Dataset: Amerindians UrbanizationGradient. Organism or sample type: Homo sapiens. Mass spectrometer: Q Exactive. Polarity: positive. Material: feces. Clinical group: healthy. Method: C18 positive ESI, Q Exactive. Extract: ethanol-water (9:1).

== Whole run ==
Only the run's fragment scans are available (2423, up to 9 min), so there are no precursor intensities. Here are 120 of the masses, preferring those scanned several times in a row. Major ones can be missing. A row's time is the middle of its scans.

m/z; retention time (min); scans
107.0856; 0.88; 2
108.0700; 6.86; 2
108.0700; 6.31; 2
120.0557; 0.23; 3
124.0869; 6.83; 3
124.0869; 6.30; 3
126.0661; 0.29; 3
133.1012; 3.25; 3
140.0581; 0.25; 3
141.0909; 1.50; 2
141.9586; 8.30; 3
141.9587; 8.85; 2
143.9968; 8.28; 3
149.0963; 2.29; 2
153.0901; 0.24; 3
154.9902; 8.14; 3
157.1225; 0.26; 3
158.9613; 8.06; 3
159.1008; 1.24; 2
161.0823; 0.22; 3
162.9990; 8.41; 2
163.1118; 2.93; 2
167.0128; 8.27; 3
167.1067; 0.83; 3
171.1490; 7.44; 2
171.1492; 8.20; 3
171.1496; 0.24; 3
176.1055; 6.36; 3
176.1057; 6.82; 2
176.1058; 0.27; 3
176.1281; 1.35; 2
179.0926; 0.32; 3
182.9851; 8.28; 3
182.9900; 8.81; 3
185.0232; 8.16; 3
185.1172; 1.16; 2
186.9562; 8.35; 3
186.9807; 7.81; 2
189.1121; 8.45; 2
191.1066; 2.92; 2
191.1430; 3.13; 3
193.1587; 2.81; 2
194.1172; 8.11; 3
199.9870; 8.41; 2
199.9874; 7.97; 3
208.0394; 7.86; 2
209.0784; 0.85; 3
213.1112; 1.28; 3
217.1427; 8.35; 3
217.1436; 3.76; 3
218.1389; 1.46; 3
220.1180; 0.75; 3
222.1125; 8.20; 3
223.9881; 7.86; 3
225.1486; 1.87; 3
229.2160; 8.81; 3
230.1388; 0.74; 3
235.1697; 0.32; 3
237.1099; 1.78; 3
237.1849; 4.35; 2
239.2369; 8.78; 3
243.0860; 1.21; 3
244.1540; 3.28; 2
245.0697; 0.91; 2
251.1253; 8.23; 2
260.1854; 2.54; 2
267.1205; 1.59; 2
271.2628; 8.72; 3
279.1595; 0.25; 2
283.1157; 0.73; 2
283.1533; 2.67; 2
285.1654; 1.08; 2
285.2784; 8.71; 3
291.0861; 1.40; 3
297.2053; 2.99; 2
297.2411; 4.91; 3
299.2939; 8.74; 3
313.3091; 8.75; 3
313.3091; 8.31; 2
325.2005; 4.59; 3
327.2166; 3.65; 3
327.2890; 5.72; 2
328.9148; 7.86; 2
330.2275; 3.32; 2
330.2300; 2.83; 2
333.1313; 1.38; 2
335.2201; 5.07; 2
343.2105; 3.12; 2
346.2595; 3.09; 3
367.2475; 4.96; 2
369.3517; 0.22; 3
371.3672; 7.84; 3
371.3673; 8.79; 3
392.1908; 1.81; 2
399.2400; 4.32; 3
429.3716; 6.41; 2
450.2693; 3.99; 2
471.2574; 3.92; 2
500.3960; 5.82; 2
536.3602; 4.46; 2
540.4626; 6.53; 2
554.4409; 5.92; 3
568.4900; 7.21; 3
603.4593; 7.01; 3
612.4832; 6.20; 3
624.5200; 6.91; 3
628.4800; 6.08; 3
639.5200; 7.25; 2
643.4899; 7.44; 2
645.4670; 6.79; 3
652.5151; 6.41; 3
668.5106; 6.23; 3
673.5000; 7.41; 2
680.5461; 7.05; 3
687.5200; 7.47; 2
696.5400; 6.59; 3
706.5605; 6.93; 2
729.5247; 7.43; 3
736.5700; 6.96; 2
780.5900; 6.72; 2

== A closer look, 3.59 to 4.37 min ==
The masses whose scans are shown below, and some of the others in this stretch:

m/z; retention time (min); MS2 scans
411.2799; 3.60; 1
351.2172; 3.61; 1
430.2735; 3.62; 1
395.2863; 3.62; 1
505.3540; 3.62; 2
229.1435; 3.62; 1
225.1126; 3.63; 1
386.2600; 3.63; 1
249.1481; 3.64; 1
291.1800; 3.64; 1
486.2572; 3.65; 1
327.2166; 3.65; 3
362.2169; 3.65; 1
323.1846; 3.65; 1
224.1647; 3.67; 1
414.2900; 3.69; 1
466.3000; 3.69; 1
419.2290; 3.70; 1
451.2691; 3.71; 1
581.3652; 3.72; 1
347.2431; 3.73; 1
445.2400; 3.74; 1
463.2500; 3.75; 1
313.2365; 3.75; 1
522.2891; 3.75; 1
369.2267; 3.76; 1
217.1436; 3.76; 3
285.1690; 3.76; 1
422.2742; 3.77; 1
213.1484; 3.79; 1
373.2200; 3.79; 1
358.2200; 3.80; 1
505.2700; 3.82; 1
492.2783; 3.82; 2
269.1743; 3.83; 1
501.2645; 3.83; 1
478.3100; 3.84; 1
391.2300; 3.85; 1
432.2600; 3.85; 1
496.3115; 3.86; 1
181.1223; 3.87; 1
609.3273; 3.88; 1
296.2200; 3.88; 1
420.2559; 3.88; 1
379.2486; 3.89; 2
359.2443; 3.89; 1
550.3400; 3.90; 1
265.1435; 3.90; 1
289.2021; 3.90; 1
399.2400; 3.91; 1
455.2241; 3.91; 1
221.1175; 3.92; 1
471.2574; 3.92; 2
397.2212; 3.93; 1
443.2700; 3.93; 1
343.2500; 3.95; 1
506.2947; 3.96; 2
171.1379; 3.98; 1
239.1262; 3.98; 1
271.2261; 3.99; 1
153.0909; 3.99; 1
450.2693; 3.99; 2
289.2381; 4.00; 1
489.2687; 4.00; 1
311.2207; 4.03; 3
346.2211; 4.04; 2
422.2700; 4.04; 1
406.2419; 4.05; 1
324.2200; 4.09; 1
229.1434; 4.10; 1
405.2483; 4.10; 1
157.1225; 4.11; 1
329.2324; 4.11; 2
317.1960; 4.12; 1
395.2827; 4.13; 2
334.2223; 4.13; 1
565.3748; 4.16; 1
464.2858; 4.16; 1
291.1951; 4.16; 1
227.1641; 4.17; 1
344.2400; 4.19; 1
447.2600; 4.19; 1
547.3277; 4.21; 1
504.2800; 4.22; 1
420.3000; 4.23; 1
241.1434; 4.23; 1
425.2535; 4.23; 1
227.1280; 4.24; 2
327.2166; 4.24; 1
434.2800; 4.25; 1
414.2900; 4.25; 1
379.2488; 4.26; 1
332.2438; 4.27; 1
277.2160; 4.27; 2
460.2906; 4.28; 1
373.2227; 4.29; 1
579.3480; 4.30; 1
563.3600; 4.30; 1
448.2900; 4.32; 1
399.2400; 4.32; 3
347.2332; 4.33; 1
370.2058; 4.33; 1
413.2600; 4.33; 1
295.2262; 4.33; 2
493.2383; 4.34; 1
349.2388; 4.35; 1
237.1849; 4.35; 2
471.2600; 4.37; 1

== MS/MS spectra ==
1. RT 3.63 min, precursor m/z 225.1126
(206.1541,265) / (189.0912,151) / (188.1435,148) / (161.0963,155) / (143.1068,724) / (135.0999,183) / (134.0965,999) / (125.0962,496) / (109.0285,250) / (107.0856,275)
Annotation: Likely formula C12H16O4 ([M+H]+, ion C12H17O4+). A better scan would help confirm this. (p = 0.81).
Assigned peaks:
- m/z 189.0912 C12H13O2+
- m/z 161.0963 C11H13O+
- m/z 143.1068 C8H15O2+
- m/z 109.0285 C6H5O2+
- m/z 107.0856 C8H11+
Possible structures for C12H16O4 [M+H]+ (probability):
- 7-(2,5-dioxocyclopent-3-en-1-yl)heptanoic acid, O=C(O)CCCCCCC1C(=O)C=CC1=O: 0.33
- other: 0.67

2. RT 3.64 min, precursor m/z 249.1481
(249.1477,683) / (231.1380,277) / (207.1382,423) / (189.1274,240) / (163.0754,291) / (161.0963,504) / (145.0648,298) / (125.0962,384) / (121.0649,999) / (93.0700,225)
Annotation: The ion is C15H21O3+. (p = 1.00).
Assigned peaks:
- m/z 249.1477 C15H21O3+ precursor
- m/z 231.1380 C15H19O2+
- m/z 207.1382 C13H19O2+
- m/z 189.1274 C13H17O+
- m/z 163.0754 C10H11O2+
- m/z 161.0963 C11H13O+
- m/z 145.0648 C10H9O+
- m/z 121.0649 C8H9O+
- m/z 93.0700 C7H9+

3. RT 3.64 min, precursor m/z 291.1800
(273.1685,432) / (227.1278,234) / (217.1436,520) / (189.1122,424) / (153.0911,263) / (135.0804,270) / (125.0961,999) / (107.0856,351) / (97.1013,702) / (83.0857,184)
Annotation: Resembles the [M+H]+ spectrum of MG 9:1;O2 (m/z 263.1489); the precursor differs by +C2H4. That gives C14H26O6 ([M+H]+). The formula is firmer than the structure.
Assigned peaks:
- m/z 273.1685 C14H25O5+
- m/z 227.1278 C12H19O4+
- m/z 217.1436 C11H21O4+
- m/z 189.1122 C9H17O4+
- m/z 153.0911 C9H13O2+
- m/z 135.0804 C9H11O+
- m/z 107.0856 C8H11+
- m/z 97.1013 C7H13+
- m/z 83.0857 C6H11+

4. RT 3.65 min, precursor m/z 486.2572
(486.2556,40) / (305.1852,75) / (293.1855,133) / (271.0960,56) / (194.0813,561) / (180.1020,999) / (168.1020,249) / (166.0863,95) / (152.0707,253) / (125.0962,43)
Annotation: Likely formula C26H35N3O6 ([M+H]+, ion C26H36N3O6+). (p = 0.79).
Assigned peaks:
- m/z 486.2556 C26H36N3O6+ precursor
- m/z 305.1852 C17H25N2O3+
- m/z 293.1855 C16H25N2O3+
- m/z 271.0960 C16H15O4+
- m/z 194.0813 C10H12NO3+
- m/z 180.1020 C10H14NO2+
- m/z 168.1020 C9H14NO2+
- m/z 166.0863 C9H12NO2+
- m/z 152.0707 C8H10NO2+
Possible structures for C26H35N3O6 [M+H]+ (probability):
- CCC1C(=O)NC(Cc2[nH]c(Cc3[nH]c(C=O)c(C)c3CCC(=O)O)c(CCC(=O)O)c2C)C1C (in silico): 0.12
- other: 0.88

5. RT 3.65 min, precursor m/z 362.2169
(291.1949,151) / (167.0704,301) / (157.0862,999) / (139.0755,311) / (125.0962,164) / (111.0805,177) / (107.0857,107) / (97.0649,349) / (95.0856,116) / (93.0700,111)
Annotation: Likely formula C17H28O7 ([M+NH4]+, ion C17H32NO7+). (p = 0.94).
Assigned peaks:
- m/z 167.0704 C9H11O3+
- m/z 157.0862 C8H13O3+
- m/z 139.0755 C8H11O2+
- m/z 111.0805 C7H11O+
- m/z 107.0857 C8H11+
- m/z 97.0649 C6H9O+
- m/z 95.0856 C7H11+
- m/z 93.0700 C7H9+
Possible structures for C17H28O7 [M+NH4]+ (probability):
- Monic acid A, CC(=CC(=O)O)CC1OCC(CC2OC2C(C)C(C)O)C(O)C1O: 0.28
- other: 0.72

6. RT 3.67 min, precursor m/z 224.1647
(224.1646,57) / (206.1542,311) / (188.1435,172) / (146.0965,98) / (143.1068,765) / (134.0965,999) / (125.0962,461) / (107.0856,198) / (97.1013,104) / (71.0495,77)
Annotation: The ion is C13H22NO2+. (p = 1.00).
Assigned peaks:
- m/z 224.1646 C13H22NO2+ precursor
- m/z 206.1542 C13H20NO+
- m/z 188.1435 C13H18N+
- m/z 146.0965 C10H12N+
- m/z 143.1068 C8H15O2+
- m/z 134.0965 C9H12N+
- m/z 107.0856 C8H11+
- m/z 97.1013 C7H13+
- m/z 71.0495 C4H7O+

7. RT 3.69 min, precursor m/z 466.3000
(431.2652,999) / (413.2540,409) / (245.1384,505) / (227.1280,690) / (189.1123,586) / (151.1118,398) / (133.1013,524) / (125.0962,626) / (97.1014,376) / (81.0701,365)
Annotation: Ranked ion formulas (unconfirmed): C22H44NO9+ 0.63. If right, neutral C22H40O9, [M+NH4]+. Assuming C22H44NO9+: peaks explained: 431.2652 C22H39O8+, 413.2540 C22H37O7+, 245.1384 C12H21O5+, 227.1280 C12H19O4+, 189.1123 C9H17O4+, 151.1118 C10H15O+, 97.1014 C7H13+, 81.0701 C6H9+.

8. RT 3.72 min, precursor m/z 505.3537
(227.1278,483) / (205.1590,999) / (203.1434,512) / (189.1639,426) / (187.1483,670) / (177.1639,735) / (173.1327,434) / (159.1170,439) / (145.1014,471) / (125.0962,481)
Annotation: Likely formula C30H48O6 ([M+H]+, ion C30H49O6+). (p = 0.97). Likely class: Prenol lipids.
Assigned peaks:
- m/z 227.1278 C12H19O4+
- m/z 205.1590 C14H21O+
- m/z 203.1434 C14H19O+
- m/z 189.1639 C14H21+
- m/z 187.1483 C14H19+
- m/z 177.1639 C13H21+
- m/z 173.1327 C13H17+
- m/z 159.1170 C12H15+
- m/z 145.1014 C11H13+
Possible structures for C30H48O6 [M+H]+ (probability):
- Myrianthic acid, CC1CCC2(C(=O)O)CCC3(C)C(=CCC4C5(C)CC(O)C(O)C(C)(CO)C5CCC43C)C2C1(C)O: 0.15
- Arjungenin, CC1(C)CCC2(C(=O)O)CCC3(C)C(=CCC4C5(C)CC(O)C(O)C(C)(CO)C5CCC43C)C2C1O: 0.10
- 1,2,3,19-Tetrahydroxyurs-12-en-28-oic acid, CC1CCC2(C(=O)O)CCC3(C)C(=CCC4C5(C)C(O)C(O)C(O)C(C)(C)C5CCC43C)C2C1(C)O: 0.04
- other: 0.71

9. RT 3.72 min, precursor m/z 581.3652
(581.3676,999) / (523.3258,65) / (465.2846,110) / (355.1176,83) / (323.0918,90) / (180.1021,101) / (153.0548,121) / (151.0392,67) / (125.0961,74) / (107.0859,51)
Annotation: By mass alone: 153.0548 C8H9O3+, 107.0859 C8H11+.

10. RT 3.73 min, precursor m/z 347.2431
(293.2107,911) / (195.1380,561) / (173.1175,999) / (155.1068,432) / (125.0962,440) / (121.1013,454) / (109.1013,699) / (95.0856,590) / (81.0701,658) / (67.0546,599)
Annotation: Likely formula C18H34O6 ([M+H]+, ion C18H35O6+). (p = 0.96).
Assigned peaks:
- m/z 293.2107 C18H29O3+
- m/z 173.1175 C9H17O3+
- m/z 155.1068 C9H15O2+
- m/z 109.1013 C8H13+
- m/z 95.0856 C7H11+
- m/z 81.0701 C6H9+
- m/z 67.0546 C5H7+

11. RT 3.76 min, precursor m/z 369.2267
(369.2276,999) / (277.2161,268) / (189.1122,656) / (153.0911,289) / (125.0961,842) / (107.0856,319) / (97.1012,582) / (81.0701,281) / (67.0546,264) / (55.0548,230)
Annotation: Best ion formula, uncertain: C20H33O6+. (p = 0.81).
Assigned peaks:
- m/z 369.2276 C20H33O6+ precursor
- m/z 277.2161 C18H29O2+
- m/z 189.1122 C9H17O4+
- m/z 153.0911 C9H13O2+
- m/z 107.0856 C8H11+
- m/z 97.1012 C7H13+
- m/z 81.0701 C6H9+
- m/z 67.0546 C5H7+
- m/z 55.0548 C4H7+

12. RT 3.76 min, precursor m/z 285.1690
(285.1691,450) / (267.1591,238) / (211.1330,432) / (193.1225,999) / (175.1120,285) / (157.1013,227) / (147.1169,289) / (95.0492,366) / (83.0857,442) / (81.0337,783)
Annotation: The ion is C15H25O5+. (p = 1.00). Likely class: Fatty Acyls.
Assigned peaks:
- m/z 285.1691 C15H25O5+ precursor
- m/z 267.1591 C15H23O4+
- m/z 211.1330 C12H19O3+
- m/z 193.1225 C12H17O2+
- m/z 175.1120 C12H15O+
- m/z 157.1013 C12H13+
- m/z 147.1169 C11H15+
- m/z 95.0492 C6H7O+
- m/z 83.0857 C6H11+
- m/z 81.0337 C5H5O+

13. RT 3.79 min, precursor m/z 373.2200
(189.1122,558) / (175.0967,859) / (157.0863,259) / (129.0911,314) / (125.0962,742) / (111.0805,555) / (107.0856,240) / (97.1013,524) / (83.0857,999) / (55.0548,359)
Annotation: Best ion formula, uncertain: C19H33O7+. (p = 0.88).
Assigned peaks:
- m/z 189.1122 C9H17O4+
- m/z 175.0967 C8H15O4+
- m/z 157.0863 C8H13O3+
- m/z 129.0911 C7H13O2+
- m/z 111.0805 C7H11O+
- m/z 107.0856 C8H11+
- m/z 97.1013 C7H13+
- m/z 83.0857 C6H11+
- m/z 55.0548 C4H7+

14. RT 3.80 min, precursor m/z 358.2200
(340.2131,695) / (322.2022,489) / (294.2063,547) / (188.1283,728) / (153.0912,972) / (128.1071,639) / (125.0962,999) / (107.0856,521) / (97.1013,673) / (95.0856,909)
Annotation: The ion is C18H32NO6+. (p = 0.97).
Assigned peaks:
- m/z 340.2131 C18H30NO5+
- m/z 322.2022 C18H28NO4+
- m/z 294.2063 C17H28NO3+
- m/z 188.1283 C9H18NO3+
- m/z 153.0912 C9H13O2+
- m/z 107.0856 C8H11+
- m/z 97.1013 C7H13+
- m/z 95.0856 C7H11+

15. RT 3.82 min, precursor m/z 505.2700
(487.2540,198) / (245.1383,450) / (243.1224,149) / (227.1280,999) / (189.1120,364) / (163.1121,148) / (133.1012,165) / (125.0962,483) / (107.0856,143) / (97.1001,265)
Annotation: Ranked ion formulas (unconfirmed): C30H37N2O5+ 0.11. By mass alone: 163.1121 C11H15O+, 107.0856 C8H11+.

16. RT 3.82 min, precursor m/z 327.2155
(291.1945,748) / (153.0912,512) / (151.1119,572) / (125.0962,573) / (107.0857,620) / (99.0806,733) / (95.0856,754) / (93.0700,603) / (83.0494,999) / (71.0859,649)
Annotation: Level 3: related to FA 18:3;O, with +O2 (+31.9898 Da). Ion C18H31O5+, neutral C18H30O5. Treat the relationship as a lead only.
Assigned peaks:
- m/z 153.0912 C9H13O2+
- m/z 151.1119 C10H15O+
- m/z 107.0857 C8H11+
- m/z 99.0806 C6H11O+
- m/z 95.0856 C7H11+
- m/z 93.0700 C7H9+
- m/z 83.0494 C5H7O+
- m/z 71.0859 C5H11+

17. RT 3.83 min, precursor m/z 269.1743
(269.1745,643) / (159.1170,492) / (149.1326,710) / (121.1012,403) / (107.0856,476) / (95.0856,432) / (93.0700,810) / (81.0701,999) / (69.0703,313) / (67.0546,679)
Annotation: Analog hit: FA 18:2;O3 | [M+H-H2O]+ | delta -42.0470 | -C3H6. That gives C15H25O4+. The link is tentative.
Assigned peaks:
- m/z 269.1745 C15H25O4+ precursor
- m/z 159.1170 C12H15+
- m/z 149.1326 C11H17+
- m/z 107.0856 C8H11+
- m/z 95.0856 C7H11+
- m/z 93.0700 C7H9+
- m/z 81.0701 C6H9+
- m/z 69.0703 C5H9+
- m/z 67.0546 C5H7+

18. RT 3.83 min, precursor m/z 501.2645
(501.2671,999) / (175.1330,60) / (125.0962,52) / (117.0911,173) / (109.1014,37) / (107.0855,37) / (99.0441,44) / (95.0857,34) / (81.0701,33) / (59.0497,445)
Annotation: Best ion formula, uncertain: C23H42NaO10+. Another ion of the same compound would help confirm this. (p = 0.64).
Assigned peaks:
- m/z 501.2671 C23H42NaO10+ precursor
- m/z 175.1330 C9H19O3+
- m/z 117.0911 C6H13O2+
- m/z 109.1014 C8H13+
- m/z 107.0855 C8H11+
- m/z 99.0441 C5H7O2+
- m/z 95.0857 C7H11+
- m/z 81.0701 C6H9+
- m/z 59.0497 C3H7O+

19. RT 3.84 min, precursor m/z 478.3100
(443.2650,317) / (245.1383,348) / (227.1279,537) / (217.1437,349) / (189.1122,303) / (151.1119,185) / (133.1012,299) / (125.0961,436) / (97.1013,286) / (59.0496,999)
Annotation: By mass alone: 97.1013 C7H13+, 59.0496 C3H7O+.

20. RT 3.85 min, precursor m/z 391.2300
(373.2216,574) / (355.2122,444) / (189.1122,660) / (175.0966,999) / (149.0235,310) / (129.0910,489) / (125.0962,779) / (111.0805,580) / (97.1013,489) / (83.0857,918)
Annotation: Best ion formula, uncertain: C19H35O8+.
Assigned peaks:
- m/z 373.2216 C19H33O7+
- m/z 355.2122 C19H31O6+
- m/z 189.1122 C9H17O4+
- m/z 175.0966 C8H15O4+
- m/z 149.0235 C8H5O3+
- m/z 129.0910 C7H13O2+
- m/z 111.0805 C7H11O+
- m/z 97.1013 C7H13+
- m/z 83.0857 C6H11+

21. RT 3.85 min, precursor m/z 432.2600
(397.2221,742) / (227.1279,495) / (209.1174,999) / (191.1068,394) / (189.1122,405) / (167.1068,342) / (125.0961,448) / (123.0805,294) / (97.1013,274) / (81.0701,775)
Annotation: Likely formula C21H34O8 ([M+NH4]+, ion C21H38NO8+). (p = 0.99).
Assigned peaks:
- m/z 397.2221 C21H33O7+
- m/z 227.1279 C12H19O4+
- m/z 209.1174 C12H17O3+
- m/z 191.1068 C12H15O2+
- m/z 189.1122 C9H17O4+
- m/z 167.1068 C10H15O2+
- m/z 97.1013 C7H13+
- m/z 81.0701 C6H9+

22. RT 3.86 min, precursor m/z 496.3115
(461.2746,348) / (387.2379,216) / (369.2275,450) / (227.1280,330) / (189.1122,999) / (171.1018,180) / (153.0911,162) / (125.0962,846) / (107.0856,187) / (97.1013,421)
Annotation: Likely formula C23H42O10 ([M+NH4]+, ion C23H46NO10+). (p = 0.93).
Assigned peaks:
- m/z 461.2746 C23H41O9+
- m/z 387.2379 C20H35O7+
- m/z 369.2275 C20H33O6+
- m/z 227.1280 C12H19O4+
- m/z 189.1122 C9H17O4+
- m/z 171.1018 C9H15O3+
- m/z 153.0911 C9H13O2+
- m/z 107.0856 C8H11+
- m/z 97.1013 C7H13+

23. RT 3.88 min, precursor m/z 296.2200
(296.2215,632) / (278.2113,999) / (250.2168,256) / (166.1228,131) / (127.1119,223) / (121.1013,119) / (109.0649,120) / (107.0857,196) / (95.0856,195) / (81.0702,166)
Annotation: Best ion formula, uncertain: C17H30NO3+. (p = 0.80).
Assigned peaks:
- m/z 296.2215 C17H30NO3+ precursor
- m/z 278.2113 C17H28NO2+
- m/z 250.2168 C16H28NO+
- m/z 166.1228 C10H16NO+
- m/z 127.1119 C8H15O+
- m/z 109.0649 C7H9O+
- m/z 107.0857 C8H11+
- m/z 95.0856 C7H11+
- m/z 81.0702 C6H9+

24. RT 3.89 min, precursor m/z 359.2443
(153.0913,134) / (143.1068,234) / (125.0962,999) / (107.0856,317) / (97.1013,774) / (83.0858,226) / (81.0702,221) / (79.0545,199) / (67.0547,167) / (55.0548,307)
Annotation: Ranked ion formulas (unconfirmed): C19H35O6+ 0.80; C20H31N4O2+ 0.10. If right, neutral C19H34O6, [M+H]+. Assuming C19H35O6+: assigned product ions: 153.0913 C9H13O2+, 143.1068 C8H15O2+, 107.0856 C8H11+, 97.1013 C7H13+, 83.0858 C6H11+, 81.0702 C6H9+, 79.0545 C6H7+, 67.0547 C5H7+, 55.0548 C4H7+.

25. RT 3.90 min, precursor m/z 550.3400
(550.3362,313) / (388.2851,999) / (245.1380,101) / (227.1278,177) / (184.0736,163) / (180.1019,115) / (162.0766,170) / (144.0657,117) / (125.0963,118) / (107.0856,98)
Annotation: Ranked ion formulas (unconfirmed): C30H48NO8+ 0.57; C27H52NO8S+ 0.28. Assuming C30H48NO8+: fragments: 388.2851 C24H38NO3+, 245.1380 C12H21O5+, 227.1278 C12H19O4+, 180.1019 C10H14NO2+, 162.0766 C6H12NO4+, 144.0657 C6H10NO3+, 107.0856 C8H11+.

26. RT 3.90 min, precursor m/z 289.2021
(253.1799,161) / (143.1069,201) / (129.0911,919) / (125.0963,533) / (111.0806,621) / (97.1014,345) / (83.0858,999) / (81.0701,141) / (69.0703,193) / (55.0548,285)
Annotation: Best ion formula, uncertain: C15H29O5+. Another ion of the same compound would help confirm this. (p = 0.87).
Assigned peaks:
- m/z 253.1799 C15H25O3+
- m/z 143.1069 C8H15O2+
- m/z 129.0911 C7H13O2+
- m/z 111.0806 C7H11O+
- m/z 97.1014 C7H13+
- m/z 83.0858 C6H11+
- m/z 81.0701 C6H9+
- m/z 69.0703 C5H9+
- m/z 55.0548 C4H7+

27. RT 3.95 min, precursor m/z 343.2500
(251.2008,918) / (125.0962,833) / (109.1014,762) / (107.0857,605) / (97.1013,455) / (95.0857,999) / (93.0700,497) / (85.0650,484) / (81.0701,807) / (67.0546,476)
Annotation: Likely formula C19H34O5 ([M+H]+, ion C19H35O5+). (p = 0.79).
Assigned peaks:
- m/z 251.2008 C16H27O2+
- m/z 109.1014 C8H13+
- m/z 107.0857 C8H11+
- m/z 97.1013 C7H13+
- m/z 95.0857 C7H11+
- m/z 93.0700 C7H9+
- m/z 85.0650 C5H9O+
- m/z 81.0701 C6H9+
- m/z 67.0546 C5H7+

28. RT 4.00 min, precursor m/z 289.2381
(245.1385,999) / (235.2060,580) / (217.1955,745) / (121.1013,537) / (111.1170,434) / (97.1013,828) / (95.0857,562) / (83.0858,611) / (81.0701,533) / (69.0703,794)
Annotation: The ion is C16H33O4+. (p = 1.00). Likely class: Fatty Acyls.
Assigned peaks:
- m/z 235.2060 C16H27O+
- m/z 217.1955 C16H25+
- m/z 111.1170 C8H15+
- m/z 97.1013 C7H13+
- m/z 95.0857 C7H11+
- m/z 83.0858 C6H11+
- m/z 81.0701 C6H9+
- m/z 69.0703 C5H9+

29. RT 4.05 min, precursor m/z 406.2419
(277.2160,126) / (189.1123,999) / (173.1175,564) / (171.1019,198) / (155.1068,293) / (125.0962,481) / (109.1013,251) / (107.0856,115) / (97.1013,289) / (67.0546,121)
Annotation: Best ion formula, uncertain: C19H36NO8+. A better scan would help confirm this. (p = 0.72).
Assigned peaks:
- m/z 277.2160 C18H29O2+
- m/z 189.1123 C9H17O4+
- m/z 173.1175 C9H17O3+
- m/z 171.1019 C9H15O3+
- m/z 155.1068 C9H15O2+
- m/z 109.1013 C8H13+
- m/z 107.0856 C8H11+
- m/z 97.1013 C7H13+
- m/z 67.0546 C5H7+
Possible structures for C19H32O8 [M+NH4]+ (probability):
- 9-(8-carboxyoctanoyloxymethoxy)-9-oxononanoic acid, O=C(O)CCCCCCCC(=O)OCOC(=O)CCCCCCCC(=O)O: 0.13
- other: 0.87

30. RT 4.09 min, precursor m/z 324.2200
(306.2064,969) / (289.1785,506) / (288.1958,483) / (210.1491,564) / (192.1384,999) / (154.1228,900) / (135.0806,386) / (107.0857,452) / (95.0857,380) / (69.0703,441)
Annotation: By mass alone: 107.0857 C8H11+, 95.0857 C7H11+, 69.0703 C5H9+.

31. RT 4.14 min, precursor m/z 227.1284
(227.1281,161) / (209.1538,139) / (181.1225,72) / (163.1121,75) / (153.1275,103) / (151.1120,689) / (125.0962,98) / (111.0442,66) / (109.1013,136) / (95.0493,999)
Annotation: The ion is C12H19O4+. Possibly formed in the source. (p = 0.99).
Assigned peaks:
- m/z 227.1281 C12H19O4+ precursor
- m/z 181.1225 C11H17O2+
- m/z 163.1121 C11H15O+
- m/z 153.1275 C10H17O+
- m/z 151.1120 C10H15O+
- m/z 111.0442 C6H7O2+
- m/z 109.1013 C8H13+
- m/z 95.0493 C6H7O+

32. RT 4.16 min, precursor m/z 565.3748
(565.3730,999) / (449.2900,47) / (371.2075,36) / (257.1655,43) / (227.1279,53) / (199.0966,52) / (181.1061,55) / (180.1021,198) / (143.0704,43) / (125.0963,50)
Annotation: Not annotated.

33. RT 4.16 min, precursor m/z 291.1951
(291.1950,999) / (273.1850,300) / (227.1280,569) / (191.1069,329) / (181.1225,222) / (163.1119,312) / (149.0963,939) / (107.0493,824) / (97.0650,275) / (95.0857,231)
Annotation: The ion is C18H27O3+. (p = 1.00).
Assigned peaks:
- m/z 291.1950 C18H27O3+ precursor
- m/z 273.1850 C18H25O2+
- m/z 191.1069 C12H15O2+
- m/z 181.1225 C11H17O2+
- m/z 163.1119 C11H15O+
- m/z 149.0963 C10H13O+
- m/z 107.0493 C7H7O+
- m/z 97.0650 C6H9O+
- m/z 95.0857 C7H11+

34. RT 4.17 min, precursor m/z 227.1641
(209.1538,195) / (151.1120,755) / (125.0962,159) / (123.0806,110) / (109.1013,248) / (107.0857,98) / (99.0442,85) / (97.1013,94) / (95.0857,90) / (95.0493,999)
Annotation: Likely formula C13H22O3 ([M+H]+, ion C13H23O3+). (p = 0.91).
Assigned peaks:
- m/z 209.1538 C13H21O2+
- m/z 151.1120 C10H15O+
- m/z 109.1013 C8H13+
- m/z 107.0857 C8H11+
- m/z 99.0442 C5H7O2+
- m/z 97.1013 C7H13+
- m/z 95.0857 C7H11+
- m/z 95.0493 C6H7O+

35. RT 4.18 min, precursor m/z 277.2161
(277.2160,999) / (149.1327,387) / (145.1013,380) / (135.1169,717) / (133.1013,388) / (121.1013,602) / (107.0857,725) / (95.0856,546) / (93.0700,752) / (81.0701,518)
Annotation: The ion is C18H29O2+. (p = 1.00).
Assigned peaks:
- m/z 277.2160 C18H29O2+ precursor
- m/z 149.1327 C11H17+
- m/z 145.1013 C11H13+
- m/z 107.0857 C8H11+
- m/z 95.0856 C7H11+
- m/z 93.0700 C7H9+
- m/z 81.0701 C6H9+

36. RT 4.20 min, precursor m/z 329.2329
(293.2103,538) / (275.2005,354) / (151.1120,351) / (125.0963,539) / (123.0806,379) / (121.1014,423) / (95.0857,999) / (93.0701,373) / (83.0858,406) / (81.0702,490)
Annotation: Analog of FA 18:2;O; mass difference +31.9898, +O2. So [M+H]+ of C18H32O5. The link is tentative.
Assigned peaks:
- m/z 293.2103 C18H29O3+
- m/z 275.2005 C18H27O2+
- m/z 95.0857 C7H11+
- m/z 93.0701 C7H9+
- m/z 83.0858 C6H11+
- m/z 81.0702 C6H9+

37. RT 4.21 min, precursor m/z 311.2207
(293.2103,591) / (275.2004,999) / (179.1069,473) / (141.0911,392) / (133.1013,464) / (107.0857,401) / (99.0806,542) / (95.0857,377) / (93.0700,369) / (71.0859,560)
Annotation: The ion is C18H31O4+. (p = 1.00).
Assigned peaks:
- m/z 293.2103 C18H29O3+
- m/z 275.2004 C18H27O2+
- m/z 179.1069 C11H15O2+
- m/z 141.0911 C8H13O2+
- m/z 107.0857 C8H11+
- m/z 99.0806 C6H11O+
- m/z 95.0857 C7H11+
- m/z 93.0700 C7H9+
- m/z 71.0859 C5H11+

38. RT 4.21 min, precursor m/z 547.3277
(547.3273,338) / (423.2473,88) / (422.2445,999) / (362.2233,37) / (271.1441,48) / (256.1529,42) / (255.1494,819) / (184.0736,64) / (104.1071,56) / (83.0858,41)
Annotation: Likely formula C32H42N4O4 ([M+H]+, ion C32H43N4O4+). (p = 0.78). Likely class: Tetrapyrroles and derivatives.
Assigned peaks:
- m/z 547.3273 C32H43N4O4+ precursor
- m/z 422.2445 C25H32N3O3+
- m/z 271.1441 C16H19N2O2+
- m/z 255.1494 C16H19N2O+
- m/z 104.1071 C5H14NO+
- m/z 83.0858 C6H11+

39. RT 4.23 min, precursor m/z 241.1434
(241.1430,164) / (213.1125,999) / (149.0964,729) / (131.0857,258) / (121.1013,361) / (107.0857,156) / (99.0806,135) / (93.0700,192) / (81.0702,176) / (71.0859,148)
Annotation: The ion is C13H21O4+. (p = 1.00).
Assigned peaks:
- m/z 241.1430 C13H21O4+ precursor
- m/z 213.1125 C11H17O4+
- m/z 149.0964 C10H13O+
- m/z 131.0857 C10H11+
- m/z 107.0857 C8H11+
- m/z 99.0806 C6H11O+
- m/z 93.0700 C7H9+
- m/z 81.0702 C6H9+
- m/z 71.0859 C5H11+

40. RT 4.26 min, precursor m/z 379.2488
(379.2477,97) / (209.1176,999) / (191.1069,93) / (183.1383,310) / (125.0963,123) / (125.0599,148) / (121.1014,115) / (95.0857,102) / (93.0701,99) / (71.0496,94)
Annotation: The ion is C22H35O5+. (p = 1.00).
Assigned peaks:
- m/z 379.2477 C22H35O5+ precursor
- m/z 209.1176 C12H17O3+
- m/z 191.1069 C12H15O2+
- m/z 183.1383 C11H19O2+
- m/z 125.0599 C7H9O2+
- m/z 95.0857 C7H11+
- m/z 93.0701 C7H9+
- m/z 71.0496 C4H7O+

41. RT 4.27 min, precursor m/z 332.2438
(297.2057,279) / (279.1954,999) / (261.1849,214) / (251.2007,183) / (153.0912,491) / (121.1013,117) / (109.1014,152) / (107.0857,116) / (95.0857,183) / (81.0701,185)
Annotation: Tentatively 5-oxoheptadecanedioic acid, O=C(O)CCCCCCCCCCCC(=O)CCCC(=O)O or a related isomer (C17H30O5, [M+NH4]+). (p = 0.51). Likely class: Fatty Acyls.
Assigned peaks:
- m/z 297.2057 C17H29O4+
- m/z 279.1954 C17H27O3+
- m/z 261.1849 C17H25O2+
- m/z 251.2007 C16H27O2+
- m/z 153.0912 C9H13O2+
- m/z 109.1014 C8H13+
- m/z 107.0857 C8H11+
- m/z 95.0857 C7H11+
- m/z 81.0701 C6H9+

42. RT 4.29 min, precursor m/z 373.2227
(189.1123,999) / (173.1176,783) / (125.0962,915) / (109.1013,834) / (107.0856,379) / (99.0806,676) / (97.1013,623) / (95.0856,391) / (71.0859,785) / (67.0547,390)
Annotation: Likely formula C19H32O7 ([M+H]+, ion C19H33O7+). A better scan would help confirm this. (p = 0.78).
Assigned peaks:
- m/z 189.1123 C9H17O4+
- m/z 173.1176 C9H17O3+
- m/z 109.1013 C8H13+
- m/z 107.0856 C8H11+
- m/z 99.0806 C6H11O+
- m/z 97.1013 C7H13+
- m/z 95.0856 C7H11+
- m/z 71.0859 C5H11+
- m/z 67.0547 C5H7+

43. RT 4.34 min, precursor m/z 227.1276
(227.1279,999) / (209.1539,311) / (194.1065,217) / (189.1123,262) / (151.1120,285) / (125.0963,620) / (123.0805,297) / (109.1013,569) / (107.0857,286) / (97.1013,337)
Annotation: The ion is C12H19O4+. (p = 1.00).
Assigned peaks:
- m/z 227.1279 C12H19O4+ precursor
- m/z 189.1123 C9H17O4+
- m/z 151.1120 C10H15O+
- m/z 109.1013 C8H13+
- m/z 107.0857 C8H11+
- m/z 97.1013 C7H13+

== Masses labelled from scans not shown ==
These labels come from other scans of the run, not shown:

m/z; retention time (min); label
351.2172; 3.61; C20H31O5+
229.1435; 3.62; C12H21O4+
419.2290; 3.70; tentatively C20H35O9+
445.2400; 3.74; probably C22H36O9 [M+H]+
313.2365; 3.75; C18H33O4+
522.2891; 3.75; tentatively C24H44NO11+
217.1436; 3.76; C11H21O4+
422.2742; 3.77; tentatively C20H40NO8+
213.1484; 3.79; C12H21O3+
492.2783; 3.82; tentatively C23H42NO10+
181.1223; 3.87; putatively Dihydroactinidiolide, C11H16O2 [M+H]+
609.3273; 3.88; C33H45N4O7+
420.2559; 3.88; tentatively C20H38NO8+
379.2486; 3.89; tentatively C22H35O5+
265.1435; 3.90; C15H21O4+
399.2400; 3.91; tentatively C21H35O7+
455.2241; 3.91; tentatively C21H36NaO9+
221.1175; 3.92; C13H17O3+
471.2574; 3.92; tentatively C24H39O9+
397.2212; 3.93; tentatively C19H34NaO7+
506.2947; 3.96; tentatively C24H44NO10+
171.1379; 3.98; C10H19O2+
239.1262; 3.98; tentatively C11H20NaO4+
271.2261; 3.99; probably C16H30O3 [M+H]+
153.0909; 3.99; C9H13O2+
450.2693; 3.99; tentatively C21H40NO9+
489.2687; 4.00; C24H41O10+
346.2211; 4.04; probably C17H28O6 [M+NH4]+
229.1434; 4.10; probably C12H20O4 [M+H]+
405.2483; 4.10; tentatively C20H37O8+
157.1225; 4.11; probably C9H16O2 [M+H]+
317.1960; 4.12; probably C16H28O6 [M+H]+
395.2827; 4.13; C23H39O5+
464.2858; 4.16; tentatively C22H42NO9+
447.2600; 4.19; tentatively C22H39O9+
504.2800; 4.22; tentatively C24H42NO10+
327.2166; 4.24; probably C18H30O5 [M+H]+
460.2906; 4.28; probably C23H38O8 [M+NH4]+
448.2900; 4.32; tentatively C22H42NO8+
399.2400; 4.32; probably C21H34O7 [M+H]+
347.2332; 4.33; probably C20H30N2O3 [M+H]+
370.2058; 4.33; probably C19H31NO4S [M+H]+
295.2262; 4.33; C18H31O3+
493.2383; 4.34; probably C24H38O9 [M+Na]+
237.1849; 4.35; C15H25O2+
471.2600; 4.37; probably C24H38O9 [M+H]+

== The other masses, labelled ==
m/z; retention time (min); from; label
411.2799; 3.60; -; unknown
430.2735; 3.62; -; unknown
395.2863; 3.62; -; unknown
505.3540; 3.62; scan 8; probably C30H48O6 [M+H]+
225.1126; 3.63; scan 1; probably C12H16O4 [M+H]+
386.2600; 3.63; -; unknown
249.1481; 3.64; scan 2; C15H21O3+
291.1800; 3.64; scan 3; probably C14H26O6 [M+H]+
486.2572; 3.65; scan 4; probably C26H35N3O6 [M+H]+
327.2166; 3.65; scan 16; C18H31O5+
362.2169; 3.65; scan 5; probably C17H28O7 [M+NH4]+
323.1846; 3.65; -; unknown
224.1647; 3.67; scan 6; C13H22NO2+
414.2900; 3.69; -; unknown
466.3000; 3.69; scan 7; unknown
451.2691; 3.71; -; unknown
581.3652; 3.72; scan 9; unknown
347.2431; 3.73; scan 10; probably C18H34O6 [M+H]+
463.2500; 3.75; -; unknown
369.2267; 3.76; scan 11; tentatively C20H33O6+
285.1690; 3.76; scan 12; C15H25O5+
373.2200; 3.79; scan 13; tentatively C19H33O7+
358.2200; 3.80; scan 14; C18H32NO6+
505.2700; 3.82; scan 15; unknown
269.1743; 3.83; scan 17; C15H25O4+
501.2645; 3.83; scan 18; tentatively C23H42NaO10+
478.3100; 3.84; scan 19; unknown
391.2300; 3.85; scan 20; tentatively C19H35O8+
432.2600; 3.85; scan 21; probably C21H34O8 [M+NH4]+
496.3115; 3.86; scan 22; probably C23H42O10 [M+NH4]+
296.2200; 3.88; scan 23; tentatively C17H30NO3+
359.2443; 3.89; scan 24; unknown
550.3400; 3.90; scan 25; unknown
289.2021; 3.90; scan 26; tentatively C15H29O5+
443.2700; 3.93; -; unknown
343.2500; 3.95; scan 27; probably C19H34O5 [M+H]+
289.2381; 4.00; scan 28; C16H33O4+
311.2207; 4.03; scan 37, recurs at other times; C18H31O4+ (perhaps background, or a peak's tail)
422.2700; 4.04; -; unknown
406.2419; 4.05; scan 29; tentatively C19H36NO8+
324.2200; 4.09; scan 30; unknown
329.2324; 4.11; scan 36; probably C18H32O5 [M+H]+
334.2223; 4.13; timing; probably [M+NH4]+ of the molecule that gives 317.1960 (C16H28O6)
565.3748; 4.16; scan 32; unknown
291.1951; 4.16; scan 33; C18H27O3+
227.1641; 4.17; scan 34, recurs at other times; probably C13H22O3 [M+H]+ (perhaps background, or a peak's tail)
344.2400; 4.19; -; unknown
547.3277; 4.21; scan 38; probably C32H42N4O4 [M+H]+
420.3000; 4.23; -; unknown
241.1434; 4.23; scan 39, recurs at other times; C13H21O4+ (perhaps background, or a peak's tail)
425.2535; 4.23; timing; probably [M+H-H2O]+ of the molecule that gives 460.2906 (C23H38O8)
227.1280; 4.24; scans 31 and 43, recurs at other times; C12H19O4+ (perhaps background, or a peak's tail)
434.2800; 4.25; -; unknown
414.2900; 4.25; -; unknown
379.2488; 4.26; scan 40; C22H35O5+
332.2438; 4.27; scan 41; tentatively 5-oxoheptadecanedioic acid or an isomer, C17H30O5 [M+NH4]+
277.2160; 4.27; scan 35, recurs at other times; C18H29O2+ (perhaps background, or a peak's tail)
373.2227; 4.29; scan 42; probably C19H32O7 [M+H]+
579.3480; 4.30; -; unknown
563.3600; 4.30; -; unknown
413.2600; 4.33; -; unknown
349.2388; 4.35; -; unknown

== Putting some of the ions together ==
- At 4.12 min, 2 masses probably come from one molecule, C16H28O6: 317.1960 [M+H]+ and 334.2223 [M+NH4]+.
- At 4.28 min, 2 masses probably come from one molecule, C23H38O8: 460.2906 [M+NH4]+ and 425.2535 [M+H-H2O]+.